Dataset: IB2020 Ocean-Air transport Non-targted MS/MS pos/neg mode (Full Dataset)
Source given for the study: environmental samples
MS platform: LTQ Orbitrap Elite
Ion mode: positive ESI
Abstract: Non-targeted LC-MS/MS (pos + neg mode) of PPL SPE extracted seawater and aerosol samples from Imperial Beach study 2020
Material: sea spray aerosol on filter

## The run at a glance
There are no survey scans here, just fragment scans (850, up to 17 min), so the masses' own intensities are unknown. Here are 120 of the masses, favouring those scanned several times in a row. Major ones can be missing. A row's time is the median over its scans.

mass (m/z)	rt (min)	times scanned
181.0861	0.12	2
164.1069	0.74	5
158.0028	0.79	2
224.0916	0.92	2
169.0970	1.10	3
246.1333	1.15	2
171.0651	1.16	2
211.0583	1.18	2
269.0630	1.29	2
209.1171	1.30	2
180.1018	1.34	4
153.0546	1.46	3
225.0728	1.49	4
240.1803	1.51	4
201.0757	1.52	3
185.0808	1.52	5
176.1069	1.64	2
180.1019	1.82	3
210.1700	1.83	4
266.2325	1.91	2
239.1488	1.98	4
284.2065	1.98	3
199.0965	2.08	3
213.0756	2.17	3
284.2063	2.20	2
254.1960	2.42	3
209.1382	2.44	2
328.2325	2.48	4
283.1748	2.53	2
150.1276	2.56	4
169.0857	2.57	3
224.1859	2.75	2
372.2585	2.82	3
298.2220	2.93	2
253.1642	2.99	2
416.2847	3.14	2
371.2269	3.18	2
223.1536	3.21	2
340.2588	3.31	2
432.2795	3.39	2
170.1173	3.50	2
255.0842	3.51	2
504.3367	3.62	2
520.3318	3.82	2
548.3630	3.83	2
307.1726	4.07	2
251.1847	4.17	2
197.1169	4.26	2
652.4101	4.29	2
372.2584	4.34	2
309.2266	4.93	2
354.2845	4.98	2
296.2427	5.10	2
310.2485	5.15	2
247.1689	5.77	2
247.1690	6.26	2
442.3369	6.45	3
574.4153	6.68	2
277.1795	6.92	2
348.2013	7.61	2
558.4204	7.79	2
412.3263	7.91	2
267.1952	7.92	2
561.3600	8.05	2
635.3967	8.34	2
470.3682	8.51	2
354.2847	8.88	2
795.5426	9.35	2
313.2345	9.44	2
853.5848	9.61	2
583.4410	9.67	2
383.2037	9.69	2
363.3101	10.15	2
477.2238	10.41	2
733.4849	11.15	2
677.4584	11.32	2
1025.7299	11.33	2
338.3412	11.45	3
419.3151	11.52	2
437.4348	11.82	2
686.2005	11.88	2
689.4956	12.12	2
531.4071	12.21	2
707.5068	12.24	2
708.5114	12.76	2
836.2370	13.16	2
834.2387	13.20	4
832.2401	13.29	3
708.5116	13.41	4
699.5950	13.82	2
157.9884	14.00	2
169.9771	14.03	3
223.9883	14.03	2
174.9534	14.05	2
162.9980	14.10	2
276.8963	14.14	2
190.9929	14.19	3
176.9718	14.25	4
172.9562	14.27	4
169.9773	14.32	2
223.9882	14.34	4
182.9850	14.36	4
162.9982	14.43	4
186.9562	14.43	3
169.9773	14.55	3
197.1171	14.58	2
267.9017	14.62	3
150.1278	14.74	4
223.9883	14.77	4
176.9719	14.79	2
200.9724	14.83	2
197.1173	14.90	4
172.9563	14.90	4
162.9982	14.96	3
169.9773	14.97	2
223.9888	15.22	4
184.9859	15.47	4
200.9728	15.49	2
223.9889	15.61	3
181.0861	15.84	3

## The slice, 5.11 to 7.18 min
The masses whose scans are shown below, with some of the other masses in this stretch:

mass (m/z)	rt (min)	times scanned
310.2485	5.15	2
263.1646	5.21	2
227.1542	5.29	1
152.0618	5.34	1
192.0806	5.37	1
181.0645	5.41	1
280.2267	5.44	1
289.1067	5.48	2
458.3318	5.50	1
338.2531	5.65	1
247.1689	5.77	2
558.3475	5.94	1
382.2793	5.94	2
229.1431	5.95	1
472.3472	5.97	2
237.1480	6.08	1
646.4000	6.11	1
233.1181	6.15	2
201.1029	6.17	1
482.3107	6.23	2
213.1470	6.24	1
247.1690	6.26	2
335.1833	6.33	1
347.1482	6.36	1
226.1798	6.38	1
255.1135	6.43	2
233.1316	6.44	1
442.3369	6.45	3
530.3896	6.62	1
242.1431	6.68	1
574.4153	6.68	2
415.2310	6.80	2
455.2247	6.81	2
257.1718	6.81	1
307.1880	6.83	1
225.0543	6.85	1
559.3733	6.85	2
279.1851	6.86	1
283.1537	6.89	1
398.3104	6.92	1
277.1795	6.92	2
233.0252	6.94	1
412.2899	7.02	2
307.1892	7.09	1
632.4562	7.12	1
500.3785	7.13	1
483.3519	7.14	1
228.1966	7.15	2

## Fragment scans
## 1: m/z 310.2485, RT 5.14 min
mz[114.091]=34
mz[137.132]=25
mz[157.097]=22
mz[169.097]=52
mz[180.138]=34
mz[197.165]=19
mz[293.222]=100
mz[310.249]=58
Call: Tentative composition C17H32N3O2+. Confidence 0.73.
Peak assignments:
- 114.091 C6H12NO+ loss of C11H20N2O
- 137.132 C10H17+ loss of C7H15N3O2
- 157.097 C7H13N2O2+ loss of C10H19N
- 169.097 C8H13N2O2+ loss of C9H19N
- 180.138 C11H18NO+ loss of C6H14N2O
- 197.165 C11H21N2O+ loss of C6H11NO
- 293.222 C17H29N2O2+ loss of NH3
- 310.249 C17H32N3O2+ precursor

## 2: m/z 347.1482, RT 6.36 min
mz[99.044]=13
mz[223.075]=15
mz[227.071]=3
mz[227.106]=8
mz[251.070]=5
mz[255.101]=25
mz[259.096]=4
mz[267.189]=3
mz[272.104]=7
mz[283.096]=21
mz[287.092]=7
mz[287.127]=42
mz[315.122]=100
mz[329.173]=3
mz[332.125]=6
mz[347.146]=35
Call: Ion formula C19H23O6+; adduct and structure open. Confidence 1.00.
Peak assignments:
- 99.044 C5H7O2+
- 227.106 C15H15O2+ loss of C4H8O4
- 251.070 C16H11O3+
- 255.101 C16H15O3+ loss of C3H8O3
- 283.096 C17H15O4+
- 287.092 C16H15O5+ loss of C3H8O
- 287.127 C17H19O4+ loss of C2H4O2
- 315.122 C18H19O5+ loss of CH4O
- 347.146 C19H23O6+ precursor

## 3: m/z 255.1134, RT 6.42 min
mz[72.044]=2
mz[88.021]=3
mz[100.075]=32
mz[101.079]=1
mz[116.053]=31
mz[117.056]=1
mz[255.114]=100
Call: Tentatively diethylcarbamothioyl N,N-diethylcarbamate, CCN(CC)C(=O)OC(=S)N(CC)CC (C10H20N2O2S, [M+Na]+). Confidence 0.57.
Peak assignments:
- 72.044 C3H6NO+ loss of C7H14NNaOS
- 88.021 C3H6NS+ loss of C7H14NNaO2
- 100.075 C5H10NO+ loss of C5H10NNaOS
- 116.053 C5H10NS+ loss of C5H10NNaO2
- 255.114 C10H20N2NaO2S+ precursor

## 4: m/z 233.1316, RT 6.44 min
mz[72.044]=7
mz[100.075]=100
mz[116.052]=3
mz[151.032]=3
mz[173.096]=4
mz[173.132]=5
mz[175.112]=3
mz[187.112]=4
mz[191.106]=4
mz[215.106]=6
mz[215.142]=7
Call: Appears at about the same time as scan 3, and together they fit one molecule, C10H20N2O2S, as [M+Na]+ there and [M+H]+ here. Going by this scan only: Tentative composition C18H17+. Possibly formed in the source.

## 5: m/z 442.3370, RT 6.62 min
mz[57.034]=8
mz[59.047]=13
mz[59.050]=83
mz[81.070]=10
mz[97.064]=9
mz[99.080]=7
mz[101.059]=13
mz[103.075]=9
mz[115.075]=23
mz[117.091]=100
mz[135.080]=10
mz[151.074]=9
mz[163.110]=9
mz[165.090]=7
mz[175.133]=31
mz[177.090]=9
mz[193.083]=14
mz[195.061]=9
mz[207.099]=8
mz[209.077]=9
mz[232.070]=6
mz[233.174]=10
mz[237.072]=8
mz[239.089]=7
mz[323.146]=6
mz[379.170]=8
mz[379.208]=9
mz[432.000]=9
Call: Likely PPG (7), CC(O)COC(C)COC(C)COC(C)COC(C)COC(C)COC(C)CO or a close isomer (C21H44O8, [M+NH4]+). Confidence 0.75.
Ranked candidates for C21H44O8 [M+NH4]+:
- PPG (7), CC(O)COC(C)COC(C)COC(C)COC(C)COC(C)COC(C)CO: 43%
- something else: 57%
Peak assignments:
- 57.034 C3H5O+
- 59.050 C3H7O+
- 81.070 C6H9+
- 97.064 C6H9O+
- 99.080 C6H11O+
- 101.059 C5H9O2+
- 103.075 C5H11O2+
- 115.075 C6H11O2+
- 117.091 C6H13O2+
- 135.080 C9H11O+
- 165.090 C10H13O2+
- 175.133 C9H19O3+
- 177.090 C11H13O2+
- 233.174 C12H25O4+

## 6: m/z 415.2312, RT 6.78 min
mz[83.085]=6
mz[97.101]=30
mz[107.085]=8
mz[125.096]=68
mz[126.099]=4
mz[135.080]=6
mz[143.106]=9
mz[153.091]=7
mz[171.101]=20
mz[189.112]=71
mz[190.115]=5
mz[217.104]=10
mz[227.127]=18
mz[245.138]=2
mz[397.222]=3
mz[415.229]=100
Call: Tentative formulas, best first: C21H35O8+, score 0.76; C19H36NaO8+, score 0.09. Assuming C21H35O8+: peaks explained: 397.222 C21H33O7+, 227.127 C12H19O4+, 189.112 C9H17O4+, 171.101 C9H15O3+, 153.091 C9H13O2+, 143.106 C8H15O2+, 135.080 C9H11O+, 125.096 C8H13O+, 107.085 C8H11+, 97.101 C7H13+, 83.085 C6H11+. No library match.

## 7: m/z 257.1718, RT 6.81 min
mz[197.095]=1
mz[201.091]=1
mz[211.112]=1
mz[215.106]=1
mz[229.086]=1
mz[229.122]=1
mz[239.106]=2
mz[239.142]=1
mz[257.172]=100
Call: Ion formula C12H26NaO4+; adduct and structure open. This ion alone may not settle the call.

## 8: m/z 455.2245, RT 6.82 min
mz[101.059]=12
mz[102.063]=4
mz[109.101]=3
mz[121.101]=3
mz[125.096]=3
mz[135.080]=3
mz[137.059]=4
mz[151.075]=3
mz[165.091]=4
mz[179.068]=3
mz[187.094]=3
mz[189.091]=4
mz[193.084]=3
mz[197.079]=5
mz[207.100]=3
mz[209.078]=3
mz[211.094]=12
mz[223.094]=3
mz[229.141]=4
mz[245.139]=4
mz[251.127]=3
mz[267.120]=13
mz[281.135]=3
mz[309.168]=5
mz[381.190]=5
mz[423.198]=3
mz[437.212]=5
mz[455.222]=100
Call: Tentative composition C21H36NaO9+. Confidence 0.83.
Peak assignments:
- 101.059 C5H9O2+
- 109.101 C8H13+
- 121.101 C9H13+
- 125.096 C8H13O+
- 135.080 C9H11O+
- 137.059 C8H9O2+
- 151.075 C9H11O2+
- 165.091 C10H13O2+
- 179.068 C8H12NaO3+
- 187.094 C7H16NaO4+
- 189.091 C12H13O2+
- 197.079 C8H14NaO4+
- 207.100 C12H15O3+
- 209.078 C9H14NaO4+
- 211.094 C9H16NaO4+
- 223.094 C10H16NaO4+
- 229.141 C10H22NaO4+
- 245.139 C12H21O5+
- 251.127 C14H19O4+
- 267.120 C12H20NaO5+ loss of C9H16O4
- 281.135 C13H22NaO5+ loss of C8H14O4
- 309.168 C17H25O5+
- 381.190 C20H29O7+
- 423.198 C20H32NaO8+ loss of CH4O
- 455.222 C21H36NaO9+ precursor

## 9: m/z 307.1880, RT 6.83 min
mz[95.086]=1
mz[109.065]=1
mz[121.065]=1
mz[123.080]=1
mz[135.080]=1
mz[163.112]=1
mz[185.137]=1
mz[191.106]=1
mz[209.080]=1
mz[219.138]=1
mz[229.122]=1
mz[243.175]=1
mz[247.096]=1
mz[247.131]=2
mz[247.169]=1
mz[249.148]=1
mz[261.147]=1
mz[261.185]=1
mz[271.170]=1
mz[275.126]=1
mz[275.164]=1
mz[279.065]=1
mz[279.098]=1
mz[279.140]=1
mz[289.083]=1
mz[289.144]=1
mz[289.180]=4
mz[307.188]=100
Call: Tentative composition C16H28NaO4+. This scan alone may not settle the call.

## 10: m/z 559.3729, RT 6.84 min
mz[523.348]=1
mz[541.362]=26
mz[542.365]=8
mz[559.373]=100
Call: Tentative composition C32H51N2O6+. Confidence 0.57.
Ranked candidates for C32H50N2O6 [M+H]+:
- CC1CC(C)CC(C)C(O)C(C#N)=CC=CCC(C2CCCC2C(=O)N2CCOCC2)OC(=O)CC(O)C(C)C1: 12%
- CC1(C)CC(C(CC(=O)O)NC(=O)CON=C2C=C3CCC4C(CCC5(C)C4CCC5(C)O)C3(C)CC2)CCO1: 4%
- something else: 84%
Peak assignments:
- 541.362 C32H49N2O5+ loss of H2O
- 559.373 C32H51N2O6+ precursor

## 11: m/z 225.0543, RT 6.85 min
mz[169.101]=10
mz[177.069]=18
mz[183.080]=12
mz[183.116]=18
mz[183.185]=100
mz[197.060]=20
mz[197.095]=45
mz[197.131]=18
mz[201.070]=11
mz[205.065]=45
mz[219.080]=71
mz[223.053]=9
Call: Losses from the precursor: CO to 197.060. No formula scored well. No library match.

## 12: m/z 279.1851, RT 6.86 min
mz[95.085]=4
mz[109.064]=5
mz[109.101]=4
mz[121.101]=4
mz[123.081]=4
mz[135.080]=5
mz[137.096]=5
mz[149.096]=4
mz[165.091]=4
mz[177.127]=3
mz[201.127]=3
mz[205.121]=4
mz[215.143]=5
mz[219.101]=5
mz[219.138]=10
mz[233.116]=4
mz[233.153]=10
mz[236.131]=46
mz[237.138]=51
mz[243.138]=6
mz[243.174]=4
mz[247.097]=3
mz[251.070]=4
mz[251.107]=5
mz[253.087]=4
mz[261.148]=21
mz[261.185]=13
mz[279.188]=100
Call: Tentative composition C19H23N2+. Confidence 0.80.
Peak assignments:
- 95.085 C7H11+ loss of C12H12N2
- 109.101 C8H13+ loss of C11H10N2
- 121.101 C9H13+ loss of C10H10N2
- 236.131 C16H16N2+•
- 237.138 C16H17N2+ loss of C3H6
- 279.188 C19H23N2+ precursor

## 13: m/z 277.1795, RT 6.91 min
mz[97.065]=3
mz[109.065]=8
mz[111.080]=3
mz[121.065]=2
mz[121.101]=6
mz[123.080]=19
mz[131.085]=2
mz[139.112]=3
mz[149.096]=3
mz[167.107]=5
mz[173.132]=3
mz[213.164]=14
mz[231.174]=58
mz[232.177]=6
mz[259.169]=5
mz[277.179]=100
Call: Tentatively 13-Keto-8(14)-Podocarpen-18-oic acid, CC1(C(=O)O)CCCC2(C)C3CCC(=O)C=C3CCC12 (C17H24O3, [M+H]+). Confidence 0.60.
Ranked candidates for C17H24O3 [M+H]+:
- 13-Keto-8(14)-Podocarpen-18-oic acid, CC1(C(=O)O)CCCC2(C)C3CCC(=O)C=C3CCC12: 60%
- CC1(C(=O)O)CCC2C(CCC3=CC(=O)CCC32C)C1: 4%
- CC(C)=C1CC(C)(C(=O)O)C23CCCC12CC(=O)CC3: 3%
- something else: 33%
Peak assignments:
- 97.065 C6H9O+ loss of C11H16O2
- 109.065 C7H9O+ loss of C10H16O2
- 111.080 C7H11O+ loss of C10H14O2
- 121.065 C8H9O+ loss of C9H16O2
- 121.101 C9H13+ loss of C8H12O3
- 123.080 C8H11O+ loss of C9H14O2
- 139.112 C9H15O+ loss of C8H10O2
- 149.096 C10H13O+ loss of C7H12O2
- 167.107 C10H15O2+ loss of C7H10O
- 173.132 C13H17+ loss of C4H8O3
- 213.164 C16H21+ loss of CH2O2 + H2O
- 231.174 C16H23O+ loss of CH2O2
- 259.169 C17H23O2+ loss of H2O
- 277.179 C17H25O3+ precursor

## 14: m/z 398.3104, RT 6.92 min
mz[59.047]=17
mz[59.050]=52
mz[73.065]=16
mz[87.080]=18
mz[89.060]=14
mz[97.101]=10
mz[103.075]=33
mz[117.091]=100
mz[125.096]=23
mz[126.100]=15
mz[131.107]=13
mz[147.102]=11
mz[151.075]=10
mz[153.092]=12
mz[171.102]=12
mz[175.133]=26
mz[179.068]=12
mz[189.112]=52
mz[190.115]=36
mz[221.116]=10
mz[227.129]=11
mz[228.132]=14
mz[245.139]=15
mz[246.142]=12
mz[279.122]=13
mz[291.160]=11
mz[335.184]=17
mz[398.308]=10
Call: Ion C19H44NO7+, likely [M+NH4]+ of C19H40O7; structure open. Confidence 0.86. Class: Organooxygen compounds. This scan alone may not settle the call.
Peak assignments:
- 59.050 C3H7O+
- 73.065 C4H9O+
- 87.080 C5H11O+
- 89.060 C4H9O2+
- 97.101 C7H13+
- 103.075 C5H11O2+
- 117.091 C6H13O2+
- 125.096 C8H13O+
- 131.107 C7H15O2+
- 147.102 C7H15O3+
- 151.075 C9H11O2+
- 153.092 C9H13O2+
- 171.102 C9H15O3+
- 175.133 C9H19O3+
- 189.112 C9H17O4+
- 398.308 C19H44NO7+ precursor

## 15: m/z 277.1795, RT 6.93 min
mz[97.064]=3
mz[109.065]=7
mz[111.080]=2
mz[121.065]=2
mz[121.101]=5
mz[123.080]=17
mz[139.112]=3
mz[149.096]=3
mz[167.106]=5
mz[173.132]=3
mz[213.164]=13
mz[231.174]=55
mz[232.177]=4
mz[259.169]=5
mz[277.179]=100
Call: Tentatively 13-Keto-8(14)-Podocarpen-18-oic acid, CC1(C(=O)O)CCCC2(C)C3CCC(=O)C=C3CCC12 (C17H24O3, [M+H]+). Confidence 0.60.
Ranked candidates for C17H24O3 [M+H]+:
- 13-Keto-8(14)-Podocarpen-18-oic acid, CC1(C(=O)O)CCCC2(C)C3CCC(=O)C=C3CCC12: 60%
- CC1(C(=O)O)CCC2C(CCC3=CC(=O)CCC32C)C1: 4%
- CC(C)=C1CC(C)(C(=O)O)C23CCCC12CC(=O)CC3: 3%
- something else: 33%
Peak assignments:
- 97.064 C6H9O+ loss of C11H16O2
- 109.065 C7H9O+ loss of C10H16O2
- 111.080 C7H11O+ loss of C10H14O2
- 121.065 C8H9O+ loss of C9H16O2
- 121.101 C9H13+ loss of C8H12O3
- 123.080 C8H11O+ loss of C9H14O2
- 139.112 C9H15O+ loss of C8H10O2
- 149.096 C10H13O+ loss of C7H12O2
- 167.106 C10H15O2+ loss of C7H10O
- 173.132 C13H17+ loss of C4H8O3
- 213.164 C16H21+ loss of CH2O2 + H2O
- 231.174 C16H23O+ loss of CH2O2
- 259.169 C17H23O2+ loss of H2O
- 277.179 C17H25O3+ precursor

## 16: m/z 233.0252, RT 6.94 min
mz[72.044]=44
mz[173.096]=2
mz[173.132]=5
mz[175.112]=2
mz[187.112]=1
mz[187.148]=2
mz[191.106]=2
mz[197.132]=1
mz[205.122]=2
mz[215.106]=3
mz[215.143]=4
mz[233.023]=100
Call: Tentatively Diuron, CN(C)C(=O)Nc1ccc(Cl)c(Cl)c1 (C9H10Cl2N2O, [M+H]+). Confidence 0.65. Class: Benzene and substituted derivatives.
Ranked candidates for C9H10Cl2N2O [M+H]+:
- Diuron, CN(C)C(=O)Nc1ccc(Cl)c(Cl)c1: 65%
- something else: 35%
Peak assignments:
- 72.044 C3H6NO+ loss of C6H5Cl2N
- 233.023 C9H11Cl2N2O+ precursor

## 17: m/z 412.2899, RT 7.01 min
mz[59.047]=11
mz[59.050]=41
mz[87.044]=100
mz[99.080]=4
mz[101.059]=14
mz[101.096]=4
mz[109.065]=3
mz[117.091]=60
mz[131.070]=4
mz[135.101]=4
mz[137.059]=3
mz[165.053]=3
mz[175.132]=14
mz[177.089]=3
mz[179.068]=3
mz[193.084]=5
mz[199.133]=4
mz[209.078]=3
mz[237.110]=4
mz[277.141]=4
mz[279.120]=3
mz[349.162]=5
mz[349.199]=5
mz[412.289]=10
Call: Ion C19H42NO8+, likely [M+NH4]+ of C19H38O8; structure open. Confidence 0.82.
Peak assignments:
- 59.050 C3H7O+
- 87.044 C4H7O2+
- 99.080 C6H11O+
- 101.059 C5H9O2+
- 117.091 C6H13O2+
- 175.132 C9H19O3+
- 412.289 C19H42NO8+ precursor

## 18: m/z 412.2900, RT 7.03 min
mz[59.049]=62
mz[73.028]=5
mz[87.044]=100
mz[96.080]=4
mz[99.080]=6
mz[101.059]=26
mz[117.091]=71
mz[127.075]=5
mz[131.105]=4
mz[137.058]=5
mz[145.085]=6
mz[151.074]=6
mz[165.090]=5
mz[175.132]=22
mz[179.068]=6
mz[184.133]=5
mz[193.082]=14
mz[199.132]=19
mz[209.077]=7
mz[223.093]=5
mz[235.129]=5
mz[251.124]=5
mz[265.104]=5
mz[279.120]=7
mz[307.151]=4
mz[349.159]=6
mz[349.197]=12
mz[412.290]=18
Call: Ion C19H42NO8+, likely [M+NH4]+ of C19H38O8; structure open. This scan alone may not settle the call. Confidence 0.78.
Peak assignments:
- 59.049 C3H7O+
- 73.028 C3H5O2+
- 87.044 C4H7O2+
- 99.080 C6H11O+
- 101.059 C5H9O2+
- 117.091 C6H13O2+
- 127.075 C7H11O2+
- 145.085 C7H13O3+
- 165.090 C10H13O2+
- 175.132 C9H19O3+
- 184.133 C10H18NO2+
- 199.132 C11H19O3+
- 412.290 C19H42NO8+ precursor

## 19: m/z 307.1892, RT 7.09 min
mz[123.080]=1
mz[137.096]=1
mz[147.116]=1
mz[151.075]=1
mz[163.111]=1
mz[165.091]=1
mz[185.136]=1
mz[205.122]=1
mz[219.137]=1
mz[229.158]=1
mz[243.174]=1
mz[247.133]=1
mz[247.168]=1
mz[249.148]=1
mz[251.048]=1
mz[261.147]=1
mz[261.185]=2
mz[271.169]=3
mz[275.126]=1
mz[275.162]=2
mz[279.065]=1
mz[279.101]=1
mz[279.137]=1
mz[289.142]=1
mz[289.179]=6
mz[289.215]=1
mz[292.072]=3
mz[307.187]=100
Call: Losses from the precursor: H2O to 289.179, CH4O to 275.162, 2 H2O to 271.169, CH2O2 to 261.185. Small ions: 163.111 C11H15O+, 147.116 C11H15+, 137.096 C9H13O+, 123.080 C8H11O+. No formula scored well. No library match.

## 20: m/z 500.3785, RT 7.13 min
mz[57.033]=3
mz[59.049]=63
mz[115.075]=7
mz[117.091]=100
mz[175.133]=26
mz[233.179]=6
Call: Likely PPG (8), CC(O)COC(C)COC(C)COC(C)COC(C)COC(C)COC(C)COC(C)CO (C24H50O9, [M+NH4]+). Confidence 0.72. Class: Organooxygen compounds.
Ranked candidates for C24H50O9 [M+NH4]+:
- PPG (8), CC(O)COC(C)COC(C)COC(C)COC(C)COC(C)COC(C)COC(C)CO: 72%
- CC(O)COC(C)COC(C)COC(C)COCC(C)OCC(C)OCC(C)OCC(C)O: 6%
- something else: 22%
Peak assignments:
- 59.049 C3H7O+
- 115.075 C6H11O2+
- 117.091 C6H13O2+
- 175.133 C9H19O3+

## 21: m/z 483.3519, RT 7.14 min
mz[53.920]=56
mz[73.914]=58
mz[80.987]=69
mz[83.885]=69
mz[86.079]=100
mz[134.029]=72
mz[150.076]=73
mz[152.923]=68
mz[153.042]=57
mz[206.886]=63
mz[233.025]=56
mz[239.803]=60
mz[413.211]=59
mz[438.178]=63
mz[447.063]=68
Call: Ion formula C24H51O9+; adduct and structure open. This scan alone may not settle the call.

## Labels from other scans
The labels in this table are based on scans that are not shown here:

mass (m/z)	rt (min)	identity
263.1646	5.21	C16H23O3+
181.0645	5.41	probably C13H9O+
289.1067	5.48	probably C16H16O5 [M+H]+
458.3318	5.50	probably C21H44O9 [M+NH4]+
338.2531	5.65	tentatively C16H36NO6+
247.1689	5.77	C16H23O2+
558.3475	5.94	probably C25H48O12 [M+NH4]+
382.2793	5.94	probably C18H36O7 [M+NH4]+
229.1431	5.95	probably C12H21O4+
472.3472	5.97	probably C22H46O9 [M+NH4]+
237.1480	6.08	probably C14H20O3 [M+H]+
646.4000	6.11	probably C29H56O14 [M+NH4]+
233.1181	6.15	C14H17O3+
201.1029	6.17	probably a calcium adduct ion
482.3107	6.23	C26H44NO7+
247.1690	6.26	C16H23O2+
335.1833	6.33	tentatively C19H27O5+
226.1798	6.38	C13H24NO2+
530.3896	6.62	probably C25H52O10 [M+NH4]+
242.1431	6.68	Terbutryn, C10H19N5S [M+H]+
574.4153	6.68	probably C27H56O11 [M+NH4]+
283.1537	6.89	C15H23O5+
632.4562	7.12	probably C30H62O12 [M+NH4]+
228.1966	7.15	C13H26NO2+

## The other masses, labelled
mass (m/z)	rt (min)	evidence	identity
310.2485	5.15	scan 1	tentatively C17H32N3O2+
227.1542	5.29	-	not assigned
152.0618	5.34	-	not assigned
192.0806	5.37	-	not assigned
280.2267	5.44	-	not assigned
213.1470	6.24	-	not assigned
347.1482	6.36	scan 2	C19H23O6+
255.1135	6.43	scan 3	tentatively diethylcarbamothioyl N,N-diethylcarbamate, C10H20N2O2S [M+Na]+
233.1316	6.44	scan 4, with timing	tentatively C18H17+, though it may just be [M+H]+ of the molecule that gives 255.1135 (tentatively diethylcarbamothioyl N,N-diethylcarbamate)
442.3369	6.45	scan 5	likely PPG (7) or an isomer, C21H44O8 [M+NH4]+, usually a lab contaminant
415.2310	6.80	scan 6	not assigned
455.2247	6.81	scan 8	tentatively C21H36NaO9+
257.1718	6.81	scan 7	probably C12H26NaO4+
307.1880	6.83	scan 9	tentatively C16H28NaO4+
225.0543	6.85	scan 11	not assigned
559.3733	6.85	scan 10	tentatively C32H51N2O6+
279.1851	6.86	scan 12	tentatively C19H23N2+
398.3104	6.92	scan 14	probably C19H40O7 [M+NH4]+
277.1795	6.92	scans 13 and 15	tentatively 13-Keto-8(14)-Podocarpen-18-oic acid, C17H24O3 [M+H]+
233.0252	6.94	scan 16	tentatively Diuron, C9H10Cl2N2O [M+H]+
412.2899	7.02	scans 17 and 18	probably C19H38O8 [M+NH4]+
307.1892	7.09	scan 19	not assigned
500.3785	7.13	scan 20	likely PPG (8), C24H50O9 [M+NH4]+, usually a lab contaminant
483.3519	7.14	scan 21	probably C24H51O9+